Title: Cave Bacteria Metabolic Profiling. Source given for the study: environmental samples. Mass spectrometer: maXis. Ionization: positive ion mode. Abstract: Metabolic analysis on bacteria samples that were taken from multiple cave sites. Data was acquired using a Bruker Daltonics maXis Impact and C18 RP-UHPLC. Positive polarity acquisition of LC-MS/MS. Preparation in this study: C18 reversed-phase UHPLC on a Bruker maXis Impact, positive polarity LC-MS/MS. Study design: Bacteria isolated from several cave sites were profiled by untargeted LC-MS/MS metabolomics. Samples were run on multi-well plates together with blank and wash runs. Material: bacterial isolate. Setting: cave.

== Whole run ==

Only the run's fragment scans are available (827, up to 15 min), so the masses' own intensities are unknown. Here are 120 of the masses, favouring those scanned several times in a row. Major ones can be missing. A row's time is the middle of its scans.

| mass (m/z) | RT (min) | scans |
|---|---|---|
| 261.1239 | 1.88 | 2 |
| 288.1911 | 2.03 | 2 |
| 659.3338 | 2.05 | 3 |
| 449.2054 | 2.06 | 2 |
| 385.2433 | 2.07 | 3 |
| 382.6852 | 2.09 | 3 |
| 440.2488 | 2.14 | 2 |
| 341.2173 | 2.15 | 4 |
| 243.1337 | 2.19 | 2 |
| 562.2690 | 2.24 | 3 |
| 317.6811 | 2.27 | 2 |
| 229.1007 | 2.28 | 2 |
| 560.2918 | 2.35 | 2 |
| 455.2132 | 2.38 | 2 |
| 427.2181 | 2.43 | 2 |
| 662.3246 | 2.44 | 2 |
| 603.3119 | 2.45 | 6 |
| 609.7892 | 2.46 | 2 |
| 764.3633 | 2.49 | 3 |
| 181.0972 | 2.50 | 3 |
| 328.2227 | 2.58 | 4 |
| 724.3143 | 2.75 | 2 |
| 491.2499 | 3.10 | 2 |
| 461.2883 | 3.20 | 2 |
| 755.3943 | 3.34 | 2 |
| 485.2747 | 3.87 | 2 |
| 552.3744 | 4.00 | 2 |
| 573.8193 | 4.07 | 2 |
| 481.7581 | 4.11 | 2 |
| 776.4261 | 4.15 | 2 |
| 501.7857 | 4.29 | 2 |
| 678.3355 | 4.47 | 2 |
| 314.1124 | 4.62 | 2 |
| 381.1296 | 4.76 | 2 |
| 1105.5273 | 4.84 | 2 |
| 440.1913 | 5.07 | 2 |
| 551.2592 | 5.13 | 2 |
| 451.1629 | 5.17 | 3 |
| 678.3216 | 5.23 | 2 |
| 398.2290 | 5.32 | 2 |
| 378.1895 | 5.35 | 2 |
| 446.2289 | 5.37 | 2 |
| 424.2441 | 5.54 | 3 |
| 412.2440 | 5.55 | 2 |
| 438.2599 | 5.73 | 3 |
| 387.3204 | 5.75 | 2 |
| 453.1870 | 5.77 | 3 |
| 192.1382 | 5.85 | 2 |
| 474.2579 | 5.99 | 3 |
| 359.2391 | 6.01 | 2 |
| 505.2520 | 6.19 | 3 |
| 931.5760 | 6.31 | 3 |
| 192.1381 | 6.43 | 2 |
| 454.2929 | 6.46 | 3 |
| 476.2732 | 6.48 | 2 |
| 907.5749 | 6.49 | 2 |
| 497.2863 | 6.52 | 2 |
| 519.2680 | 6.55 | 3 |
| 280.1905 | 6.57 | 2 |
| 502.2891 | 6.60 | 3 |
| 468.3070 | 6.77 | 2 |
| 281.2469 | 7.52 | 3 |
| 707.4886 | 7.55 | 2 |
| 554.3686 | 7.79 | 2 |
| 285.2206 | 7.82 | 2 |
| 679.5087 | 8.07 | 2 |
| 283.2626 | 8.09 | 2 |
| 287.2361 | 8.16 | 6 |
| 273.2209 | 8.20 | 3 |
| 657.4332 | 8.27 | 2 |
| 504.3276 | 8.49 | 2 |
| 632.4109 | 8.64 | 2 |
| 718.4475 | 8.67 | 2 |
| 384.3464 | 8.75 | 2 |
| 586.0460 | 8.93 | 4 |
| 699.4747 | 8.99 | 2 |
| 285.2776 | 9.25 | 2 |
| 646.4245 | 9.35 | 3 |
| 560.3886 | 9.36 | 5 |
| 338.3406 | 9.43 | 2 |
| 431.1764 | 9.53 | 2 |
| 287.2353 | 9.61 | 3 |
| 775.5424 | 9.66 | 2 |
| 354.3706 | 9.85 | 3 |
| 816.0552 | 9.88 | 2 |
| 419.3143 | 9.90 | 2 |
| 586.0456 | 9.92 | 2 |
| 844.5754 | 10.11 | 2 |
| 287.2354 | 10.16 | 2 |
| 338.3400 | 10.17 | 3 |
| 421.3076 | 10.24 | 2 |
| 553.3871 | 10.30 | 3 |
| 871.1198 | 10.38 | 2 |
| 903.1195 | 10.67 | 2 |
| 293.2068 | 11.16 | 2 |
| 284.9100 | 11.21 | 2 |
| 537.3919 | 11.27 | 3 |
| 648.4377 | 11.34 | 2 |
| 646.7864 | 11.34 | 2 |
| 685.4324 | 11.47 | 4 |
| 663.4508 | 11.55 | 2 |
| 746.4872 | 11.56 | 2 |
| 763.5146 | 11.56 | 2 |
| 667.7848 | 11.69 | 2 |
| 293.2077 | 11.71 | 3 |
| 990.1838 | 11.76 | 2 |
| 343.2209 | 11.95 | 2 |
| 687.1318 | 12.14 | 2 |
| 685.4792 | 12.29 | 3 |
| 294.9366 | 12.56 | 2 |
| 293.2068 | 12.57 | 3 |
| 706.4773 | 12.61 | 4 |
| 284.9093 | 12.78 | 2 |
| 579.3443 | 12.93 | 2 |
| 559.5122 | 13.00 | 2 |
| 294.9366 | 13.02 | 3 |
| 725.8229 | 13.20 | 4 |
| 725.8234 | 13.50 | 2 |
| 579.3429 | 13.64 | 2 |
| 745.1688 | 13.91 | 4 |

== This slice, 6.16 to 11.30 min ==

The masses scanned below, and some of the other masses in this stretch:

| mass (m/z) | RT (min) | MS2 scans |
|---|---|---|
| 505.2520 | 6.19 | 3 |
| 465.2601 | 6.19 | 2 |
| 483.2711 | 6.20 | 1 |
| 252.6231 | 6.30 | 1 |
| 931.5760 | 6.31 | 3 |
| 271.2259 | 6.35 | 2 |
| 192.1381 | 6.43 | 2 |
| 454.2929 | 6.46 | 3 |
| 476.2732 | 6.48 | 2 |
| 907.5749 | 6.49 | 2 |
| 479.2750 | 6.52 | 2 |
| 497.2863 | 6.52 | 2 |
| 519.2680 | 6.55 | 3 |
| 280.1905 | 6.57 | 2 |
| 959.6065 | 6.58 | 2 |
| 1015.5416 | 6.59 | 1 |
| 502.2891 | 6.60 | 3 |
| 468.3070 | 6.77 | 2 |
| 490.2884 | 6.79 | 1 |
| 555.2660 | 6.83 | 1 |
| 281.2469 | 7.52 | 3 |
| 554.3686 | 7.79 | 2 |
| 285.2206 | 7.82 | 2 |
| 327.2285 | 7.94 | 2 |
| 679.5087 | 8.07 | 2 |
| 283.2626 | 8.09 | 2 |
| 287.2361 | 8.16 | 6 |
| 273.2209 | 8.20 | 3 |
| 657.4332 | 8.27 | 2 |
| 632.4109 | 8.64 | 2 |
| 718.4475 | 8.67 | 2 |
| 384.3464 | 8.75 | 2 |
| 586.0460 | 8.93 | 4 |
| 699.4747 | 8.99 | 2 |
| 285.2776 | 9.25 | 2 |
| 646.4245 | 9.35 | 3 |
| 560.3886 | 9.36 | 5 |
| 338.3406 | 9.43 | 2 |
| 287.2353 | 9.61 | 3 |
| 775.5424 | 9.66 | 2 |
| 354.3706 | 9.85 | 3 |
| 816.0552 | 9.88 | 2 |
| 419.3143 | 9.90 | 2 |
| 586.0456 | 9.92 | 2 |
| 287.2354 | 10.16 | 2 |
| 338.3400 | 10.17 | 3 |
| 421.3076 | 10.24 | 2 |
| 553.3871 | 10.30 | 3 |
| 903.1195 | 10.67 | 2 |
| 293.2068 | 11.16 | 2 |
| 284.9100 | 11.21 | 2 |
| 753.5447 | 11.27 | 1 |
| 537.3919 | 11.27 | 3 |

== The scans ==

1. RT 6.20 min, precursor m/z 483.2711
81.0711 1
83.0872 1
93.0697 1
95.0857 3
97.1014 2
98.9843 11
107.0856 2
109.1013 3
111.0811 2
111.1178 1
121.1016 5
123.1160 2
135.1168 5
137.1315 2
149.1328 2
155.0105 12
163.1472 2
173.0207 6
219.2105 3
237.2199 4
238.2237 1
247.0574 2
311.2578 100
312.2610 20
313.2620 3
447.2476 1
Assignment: A weak lead: LPG 16:1, C22H43O9P, [M+H]+. Estimated probability 0.52.
Fragment ions:
311.2578: C19H35O3+
237.2199: C16H29O+
173.0207: C3H10O6P+
155.0105: C3H8O5P+
135.1168: C10H15+
121.1016: C9H13+
98.9843: H4O4P+

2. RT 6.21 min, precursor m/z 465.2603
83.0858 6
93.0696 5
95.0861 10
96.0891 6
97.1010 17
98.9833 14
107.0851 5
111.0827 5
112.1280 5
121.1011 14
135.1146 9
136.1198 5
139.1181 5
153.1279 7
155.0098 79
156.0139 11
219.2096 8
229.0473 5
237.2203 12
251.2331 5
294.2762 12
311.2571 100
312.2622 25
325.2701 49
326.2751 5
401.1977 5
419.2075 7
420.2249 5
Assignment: Appears at about the same time as scan 1, and the two masses fit one molecule, C22H43O9P, as [M+H]+ there and [M+H-H2O]+ here. So this ion is probably C22H42O8P+.
Fragment ions:
325.2701: C20H37O3+
311.2571: C19H35O3+
237.2203: C16H29O+
219.2096: C16H27+
155.0098: C3H8O5P+
153.1279: C10H17O+
121.1011: C9H13+
107.0851: C8H11+
98.9833: H4O4P+
97.1010: C7H13+
95.0861: C7H11+
93.0696: C7H9+
83.0858: C6H11+

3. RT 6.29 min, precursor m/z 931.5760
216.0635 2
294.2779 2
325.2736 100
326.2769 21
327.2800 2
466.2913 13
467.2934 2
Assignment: Tentative composition C44H89N2O14P2+. Estimated probability 0.85. Likely class: Glycerophospholipids.

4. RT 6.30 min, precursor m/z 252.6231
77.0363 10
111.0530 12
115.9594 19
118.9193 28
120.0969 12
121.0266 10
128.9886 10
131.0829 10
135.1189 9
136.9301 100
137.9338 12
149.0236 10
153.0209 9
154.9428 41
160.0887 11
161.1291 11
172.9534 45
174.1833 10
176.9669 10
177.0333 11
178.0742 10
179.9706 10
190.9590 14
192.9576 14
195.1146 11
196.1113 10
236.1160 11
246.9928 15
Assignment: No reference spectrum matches. Formula: undetermined.

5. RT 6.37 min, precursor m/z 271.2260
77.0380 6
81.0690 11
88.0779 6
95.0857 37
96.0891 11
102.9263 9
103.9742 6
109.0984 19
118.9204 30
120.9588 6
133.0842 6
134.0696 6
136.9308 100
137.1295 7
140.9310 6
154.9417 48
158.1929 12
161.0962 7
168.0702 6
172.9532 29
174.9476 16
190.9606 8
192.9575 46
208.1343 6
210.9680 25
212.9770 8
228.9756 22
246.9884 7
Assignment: Tentative composition C16H31O3+. This scan alone may not settle the call. Some main peaks are unassigned, so the spectrum may be mixed.

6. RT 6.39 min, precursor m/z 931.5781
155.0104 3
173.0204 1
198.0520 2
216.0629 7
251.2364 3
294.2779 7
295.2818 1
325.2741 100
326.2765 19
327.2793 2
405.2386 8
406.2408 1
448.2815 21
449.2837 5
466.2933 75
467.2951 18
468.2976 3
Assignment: Tentative composition C44H89N2O14P2+. Estimated probability 0.81. Likely class: Glycerophospholipids.
Fragment ions:
294.2779: C19H36NO+
216.0629: C5H15NO6P+

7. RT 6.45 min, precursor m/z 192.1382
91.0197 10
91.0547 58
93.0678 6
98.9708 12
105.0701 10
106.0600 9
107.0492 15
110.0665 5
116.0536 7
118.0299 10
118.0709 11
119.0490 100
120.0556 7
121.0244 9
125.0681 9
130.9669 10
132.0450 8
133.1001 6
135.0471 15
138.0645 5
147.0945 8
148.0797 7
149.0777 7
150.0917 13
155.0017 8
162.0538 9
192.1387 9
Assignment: Tentatively DEET, CCN(CC)C(=O)c1cccc(C)c1 (C12H17NO, [M+H]+). Estimated probability 0.58.
Ranked candidates for C12H17NO [M+H]+:
DEET, CCN(CC)C(=O)c1cccc(C)c1: 58%
N,N-diethyl-4-methylbenzamide, CCN(CC)C(=O)c1ccc(C)cc1: 3%
other: 39%
Fragment ions:
192.1387: C12H18NO+ (precursor)
150.0917: C9H12NO+ loss of C3H6
133.1001: C10H13+ loss of C2H5NO
119.0490: C8H7O+ loss of C4H11N
107.0492: C7H7O+ loss of C5H11N
105.0701: C8H9+ loss of C4H9NO
91.0547: C7H7+

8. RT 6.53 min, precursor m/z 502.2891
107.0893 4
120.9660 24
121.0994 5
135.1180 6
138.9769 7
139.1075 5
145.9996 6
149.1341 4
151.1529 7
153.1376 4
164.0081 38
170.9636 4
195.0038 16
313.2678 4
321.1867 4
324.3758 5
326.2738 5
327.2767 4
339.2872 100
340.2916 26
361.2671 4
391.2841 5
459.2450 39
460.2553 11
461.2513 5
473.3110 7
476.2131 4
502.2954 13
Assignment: Ion C23H46NNaO7P+, likely [M+Na]+ of C23H46NO7P; structure open. Estimated probability 0.86. Likely class: Glycerophospholipids.
Fragment ions:
502.2954: C23H46NNaO7P+ (precursor)
459.2450: C21H41NaO7P+ loss of C2H5N
391.2841: C22H40NaO4+
164.0081: C2H8NNaO4P+
149.1341: C11H17+
135.1180: C10H15+

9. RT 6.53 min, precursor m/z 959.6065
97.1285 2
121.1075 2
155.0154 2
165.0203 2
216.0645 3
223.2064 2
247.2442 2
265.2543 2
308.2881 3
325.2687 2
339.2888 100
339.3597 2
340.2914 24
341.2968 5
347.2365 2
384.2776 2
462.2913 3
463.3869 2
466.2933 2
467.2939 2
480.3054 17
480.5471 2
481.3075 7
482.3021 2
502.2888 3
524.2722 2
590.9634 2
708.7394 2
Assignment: Appears at about the same time as scan 8, and the two masses fit one molecule, C23H46NO7P, as [M+Na]+ there and [2M+H]+ here. The ion is then C46H93N2O14P2+.

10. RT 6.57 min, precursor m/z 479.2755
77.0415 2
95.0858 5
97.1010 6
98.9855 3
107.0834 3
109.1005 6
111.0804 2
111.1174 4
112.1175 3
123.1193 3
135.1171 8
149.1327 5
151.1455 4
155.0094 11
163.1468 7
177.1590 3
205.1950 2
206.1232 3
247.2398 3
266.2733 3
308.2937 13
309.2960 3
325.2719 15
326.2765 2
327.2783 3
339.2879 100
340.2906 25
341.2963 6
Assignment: A weak lead: PA 20:1, C23H43O8P, [M+H]+. Estimated probability 0.58.
Fragment ions:
339.2879: C21H39O3+
325.2719: C20H37O3+
163.1468: C12H19+
155.0094: C3H8O5P+
149.1327: C11H17+
135.1171: C10H15+
109.1005: C8H13+
97.1010: C7H13+
95.0858: C7H11+

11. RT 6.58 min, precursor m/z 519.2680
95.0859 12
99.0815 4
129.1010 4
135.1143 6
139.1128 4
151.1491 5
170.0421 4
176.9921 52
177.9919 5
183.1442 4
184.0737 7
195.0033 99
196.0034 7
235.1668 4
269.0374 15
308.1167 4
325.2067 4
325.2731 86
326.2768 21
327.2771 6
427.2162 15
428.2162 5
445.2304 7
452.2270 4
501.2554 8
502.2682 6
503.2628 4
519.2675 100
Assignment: Ion C23H45NaO9P+, likely [M+Na]+ of C23H45O9P; structure open. Estimated probability 0.95. Likely class: Glycerophospholipids.
Fragment ions:
519.2675: C23H45NaO9P+ (precursor)
501.2554: C23H43NaO8P+ loss of H2O
176.9921: C3H7NaO5P+
151.1491: C11H19+
99.0815: C6H11O+
95.0859: C7H11+

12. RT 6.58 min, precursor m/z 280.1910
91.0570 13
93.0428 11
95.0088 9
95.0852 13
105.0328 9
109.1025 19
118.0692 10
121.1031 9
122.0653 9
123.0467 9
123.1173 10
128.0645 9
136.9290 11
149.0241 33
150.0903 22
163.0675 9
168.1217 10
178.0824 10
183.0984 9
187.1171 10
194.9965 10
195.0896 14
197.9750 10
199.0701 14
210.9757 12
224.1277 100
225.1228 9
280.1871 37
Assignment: Ion C16H26NO3+, likely [M+H]+ of C16H25NO3; structure open. Estimated probability 0.79.
Ranked candidates for C16H25NO3 [M+H]+:
Axomadol, COc1cccc(C2(O)CC(O)CCC2CN(C)C)c1: 32%
other: 68%
Fragment ions:
224.1277: C12H18NO3+ loss of C4H8
150.0903: C9H12NO+
149.0241: C8H5O3+
123.1173: C9H15+
121.1031: C9H13+
109.1025: C8H13+
105.0328: C7H5O+
95.0852: C7H11+

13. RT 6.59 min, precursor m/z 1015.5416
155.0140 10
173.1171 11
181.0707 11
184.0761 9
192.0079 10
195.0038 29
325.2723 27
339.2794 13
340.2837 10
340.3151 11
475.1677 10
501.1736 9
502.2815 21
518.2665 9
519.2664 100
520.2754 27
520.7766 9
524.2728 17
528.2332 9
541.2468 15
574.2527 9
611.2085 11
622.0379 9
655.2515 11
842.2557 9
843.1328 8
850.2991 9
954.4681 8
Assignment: Elutes with scan 11, and together they fit one molecule, C23H45O9P, as [M+Na]+ there and [2M+Na]+ here. That would make the ion C46H90NaO18P2+.
Fragment ions:
181.0707: C6H13O6+
173.1171: C9H17O3+

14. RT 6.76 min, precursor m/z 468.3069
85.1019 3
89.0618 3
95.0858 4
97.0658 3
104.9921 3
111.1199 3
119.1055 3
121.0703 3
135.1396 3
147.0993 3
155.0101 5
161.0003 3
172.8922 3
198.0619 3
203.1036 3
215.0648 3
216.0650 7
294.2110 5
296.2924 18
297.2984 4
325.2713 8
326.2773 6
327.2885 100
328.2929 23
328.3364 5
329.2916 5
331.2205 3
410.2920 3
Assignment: Level 3: LPE 17:0 | C22H46NO7P | [M+H]+.
Fragment ions:
327.2885: C20H39O3+
325.2713: C20H37O3+
296.2924: C19H38NO+
155.0101: C3H8O5P+
95.0858: C7H11+

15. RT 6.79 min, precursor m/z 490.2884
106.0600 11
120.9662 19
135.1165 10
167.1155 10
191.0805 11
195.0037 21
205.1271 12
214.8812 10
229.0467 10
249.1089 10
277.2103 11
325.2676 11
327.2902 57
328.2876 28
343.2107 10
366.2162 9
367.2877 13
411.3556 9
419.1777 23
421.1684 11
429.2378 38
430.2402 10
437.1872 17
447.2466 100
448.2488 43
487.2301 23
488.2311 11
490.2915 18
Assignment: Comes out with scan 14, and the two masses fit one molecule, C22H46NO7P, as [M+H]+ there and [M+Na]+ here. A weak lead: LPE 17:0, C22H46NO7P, [M+Na]+. Estimated probability 0.65.
Fragment ions:
490.2915: C22H46NNaO7P+ (precursor)
447.2466: C20H41NaO7P+ loss of C2H5N
429.2378: C20H39NaO6P+ loss of C2H7NO
328.2876: C19H38NO3+
327.2902: C20H39O3+
191.0805: C6H17NaO3P+
135.1165: C10H15+

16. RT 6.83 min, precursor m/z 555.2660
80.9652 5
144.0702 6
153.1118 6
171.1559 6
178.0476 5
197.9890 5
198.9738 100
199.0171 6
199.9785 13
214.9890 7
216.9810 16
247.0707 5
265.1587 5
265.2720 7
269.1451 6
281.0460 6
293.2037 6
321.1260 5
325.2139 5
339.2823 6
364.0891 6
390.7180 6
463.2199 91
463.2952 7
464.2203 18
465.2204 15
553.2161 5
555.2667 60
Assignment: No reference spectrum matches. Tentative formulas, best first: C28H40N2NaO8+, score 0.09.

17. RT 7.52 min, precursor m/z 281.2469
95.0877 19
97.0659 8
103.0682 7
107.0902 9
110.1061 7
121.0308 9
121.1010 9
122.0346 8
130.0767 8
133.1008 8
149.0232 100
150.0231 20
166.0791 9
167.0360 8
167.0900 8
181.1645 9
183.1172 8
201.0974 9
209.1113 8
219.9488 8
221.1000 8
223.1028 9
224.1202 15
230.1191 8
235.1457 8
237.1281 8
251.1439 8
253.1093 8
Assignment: Tentative composition C18H33O2+. This scan alone may not settle the call. Some main peaks are unassigned, so the spectrum may be mixed.

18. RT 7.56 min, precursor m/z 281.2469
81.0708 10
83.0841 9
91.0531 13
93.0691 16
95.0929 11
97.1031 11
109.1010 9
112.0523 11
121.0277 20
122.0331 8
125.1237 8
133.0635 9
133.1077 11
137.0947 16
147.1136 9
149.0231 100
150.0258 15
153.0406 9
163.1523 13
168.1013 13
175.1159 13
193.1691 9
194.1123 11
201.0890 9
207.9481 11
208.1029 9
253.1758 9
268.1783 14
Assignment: Tentative composition C18H33O2+. Some main peaks are unassigned, so the spectrum may be mixed.

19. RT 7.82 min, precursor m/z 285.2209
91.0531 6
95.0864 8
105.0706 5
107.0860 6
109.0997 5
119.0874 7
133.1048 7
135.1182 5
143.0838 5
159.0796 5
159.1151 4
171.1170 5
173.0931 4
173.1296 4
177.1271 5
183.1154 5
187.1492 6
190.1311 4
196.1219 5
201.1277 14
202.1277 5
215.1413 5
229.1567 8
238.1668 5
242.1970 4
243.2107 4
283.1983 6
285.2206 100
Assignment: Tentative composition C20H29O+. Estimated probability 0.68.
Fragment ions:
285.2206: C20H29O+ (precursor)
243.2107: C18H27+ loss of C2H2O
229.1567: C16H21O+ loss of C4H8
215.1413: C15H19O+ loss of C5H10
201.1277: C14H17O+ loss of C6H12
187.1492: C14H19+ loss of C6H10O
183.1154: C14H15+
177.1271: C12H17O+
171.1170: C13H15+
159.1151: C12H15+
159.0796: C11H11O+
143.0838: C11H11+
135.1182: C10H15+
119.0874: C9H11+
109.0997: C8H13+
107.0860: C8H11+
105.0706: C8H9+
95.0864: C7H11+
91.0531: C7H7+

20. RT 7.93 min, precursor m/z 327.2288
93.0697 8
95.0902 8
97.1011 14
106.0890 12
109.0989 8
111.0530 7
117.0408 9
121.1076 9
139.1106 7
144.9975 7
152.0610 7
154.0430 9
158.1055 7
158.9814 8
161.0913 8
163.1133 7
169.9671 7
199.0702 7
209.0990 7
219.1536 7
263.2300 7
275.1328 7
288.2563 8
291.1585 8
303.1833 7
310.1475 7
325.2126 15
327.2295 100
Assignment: The ion is C20H32NaO2+. This ion alone may not settle the call.

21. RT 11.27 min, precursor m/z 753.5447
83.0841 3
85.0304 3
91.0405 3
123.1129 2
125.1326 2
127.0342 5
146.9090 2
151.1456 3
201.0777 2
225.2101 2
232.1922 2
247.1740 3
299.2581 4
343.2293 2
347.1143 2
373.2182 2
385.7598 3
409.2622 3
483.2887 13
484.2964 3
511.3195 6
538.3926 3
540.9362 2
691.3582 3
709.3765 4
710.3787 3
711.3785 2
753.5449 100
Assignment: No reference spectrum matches. Formula: undetermined. Low-mass fragments fit 125.1326 C9H17+, 83.0841 C6H11+.

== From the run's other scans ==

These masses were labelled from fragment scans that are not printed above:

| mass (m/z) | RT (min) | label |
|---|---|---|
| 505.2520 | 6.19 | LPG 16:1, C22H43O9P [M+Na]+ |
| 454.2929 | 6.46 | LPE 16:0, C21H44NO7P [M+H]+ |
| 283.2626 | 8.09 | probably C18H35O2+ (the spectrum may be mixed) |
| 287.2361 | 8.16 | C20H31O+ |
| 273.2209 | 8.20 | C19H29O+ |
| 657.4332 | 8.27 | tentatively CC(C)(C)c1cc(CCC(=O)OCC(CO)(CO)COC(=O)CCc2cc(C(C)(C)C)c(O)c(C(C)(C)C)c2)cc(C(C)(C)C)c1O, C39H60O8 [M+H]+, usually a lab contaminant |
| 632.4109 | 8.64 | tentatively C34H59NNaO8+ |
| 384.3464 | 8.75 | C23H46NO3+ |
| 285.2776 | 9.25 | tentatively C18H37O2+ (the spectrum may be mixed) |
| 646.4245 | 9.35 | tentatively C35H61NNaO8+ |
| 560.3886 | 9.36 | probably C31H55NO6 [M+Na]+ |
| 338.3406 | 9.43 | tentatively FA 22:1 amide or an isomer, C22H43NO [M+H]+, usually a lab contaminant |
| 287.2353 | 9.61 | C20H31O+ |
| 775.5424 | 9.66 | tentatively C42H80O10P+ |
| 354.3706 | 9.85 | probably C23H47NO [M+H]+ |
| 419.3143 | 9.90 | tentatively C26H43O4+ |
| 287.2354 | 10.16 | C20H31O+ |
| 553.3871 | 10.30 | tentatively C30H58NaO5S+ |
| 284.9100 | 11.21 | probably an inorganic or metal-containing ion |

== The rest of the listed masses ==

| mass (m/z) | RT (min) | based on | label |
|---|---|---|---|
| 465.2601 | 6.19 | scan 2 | tentatively C22H42O8P+ |
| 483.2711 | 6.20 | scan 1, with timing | probably [M+H]+ of the molecule that gives 505.2520 (LPG 16:1) |
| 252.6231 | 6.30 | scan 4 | unknown |
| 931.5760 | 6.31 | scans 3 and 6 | tentatively C44H89N2O14P2+ |
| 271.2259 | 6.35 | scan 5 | tentatively C16H31O3+ (the spectrum may be mixed) |
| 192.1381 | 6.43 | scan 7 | tentatively DEET, C12H17NO [M+H]+ |
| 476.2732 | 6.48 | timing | probably [M+Na]+ of the molecule that gives 454.2929 (LPE 16:0) |
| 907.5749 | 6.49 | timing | probably [2M+H]+ of the molecule that gives 454.2929 (LPE 16:0) |
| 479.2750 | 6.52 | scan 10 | tentatively PA 20:1, C23H43O8P [M+H]+ |
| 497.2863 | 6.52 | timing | probably [M+H]+ of the molecule that gives 519.2680 (C23H45O9P) |
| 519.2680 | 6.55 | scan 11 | probably C23H45O9P [M+Na]+ |
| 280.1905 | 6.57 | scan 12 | probably C16H25NO3 [M+H]+ |
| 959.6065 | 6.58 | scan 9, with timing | probably [2M+H]+ of the molecule that gives 502.2891 (C23H46NO7P) |
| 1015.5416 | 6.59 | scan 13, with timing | probably [2M+Na]+ of the molecule that gives 519.2680 (C23H45O9P) |
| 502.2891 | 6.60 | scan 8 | probably C23H46NO7P [M+Na]+ |
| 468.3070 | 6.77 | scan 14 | LPE 17:0, C22H46NO7P [M+H]+ |
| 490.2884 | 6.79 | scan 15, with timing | probably [M+Na]+ of the molecule that gives 468.3070 (LPE 17:0) |
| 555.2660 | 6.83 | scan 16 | unknown |
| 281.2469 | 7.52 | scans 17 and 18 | tentatively C18H33O2+ (the spectrum may be mixed) |
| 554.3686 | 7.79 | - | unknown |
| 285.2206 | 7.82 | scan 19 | tentatively C20H29O+ |
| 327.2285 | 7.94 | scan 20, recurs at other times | probably C20H32NaO2+ (perhaps background, or a peak's tail) |
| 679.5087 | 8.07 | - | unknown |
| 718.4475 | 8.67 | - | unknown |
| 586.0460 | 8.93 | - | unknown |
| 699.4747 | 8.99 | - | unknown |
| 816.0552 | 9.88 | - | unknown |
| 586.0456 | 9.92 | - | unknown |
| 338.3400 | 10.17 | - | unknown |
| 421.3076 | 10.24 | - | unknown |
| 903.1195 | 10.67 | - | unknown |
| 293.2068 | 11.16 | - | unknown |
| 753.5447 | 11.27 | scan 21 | unknown |
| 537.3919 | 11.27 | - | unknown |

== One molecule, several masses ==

- At 6.19 min, 2 masses probably come from one molecule, LPG 16:1 (C22H43O9P): 505.2520 [M+Na]+ and 483.2711 [M+H]+.
- At 6.46 min, 3 masses probably come from one molecule, LPE 16:0 (C21H44NO7P): 454.2929 [M+H]+, 476.2732 [M+Na]+ and 907.5749 [2M+H]+.
- At 6.55 min, 3 masses probably come from one molecule, C23H45O9P: 519.2680 [M+Na]+, 497.2863 [M+H]+ and 1015.5416 [2M+Na]+.
- At 6.60 min, 2 masses probably come from one molecule, C23H46NO7P: 502.2891 [M+Na]+ and 959.6065 [2M+H]+.
- At 6.77 min, 2 masses probably come from one molecule, LPE 17:0 (C22H46NO7P): 468.3070 [M+H]+ and 490.2884 [M+Na]+.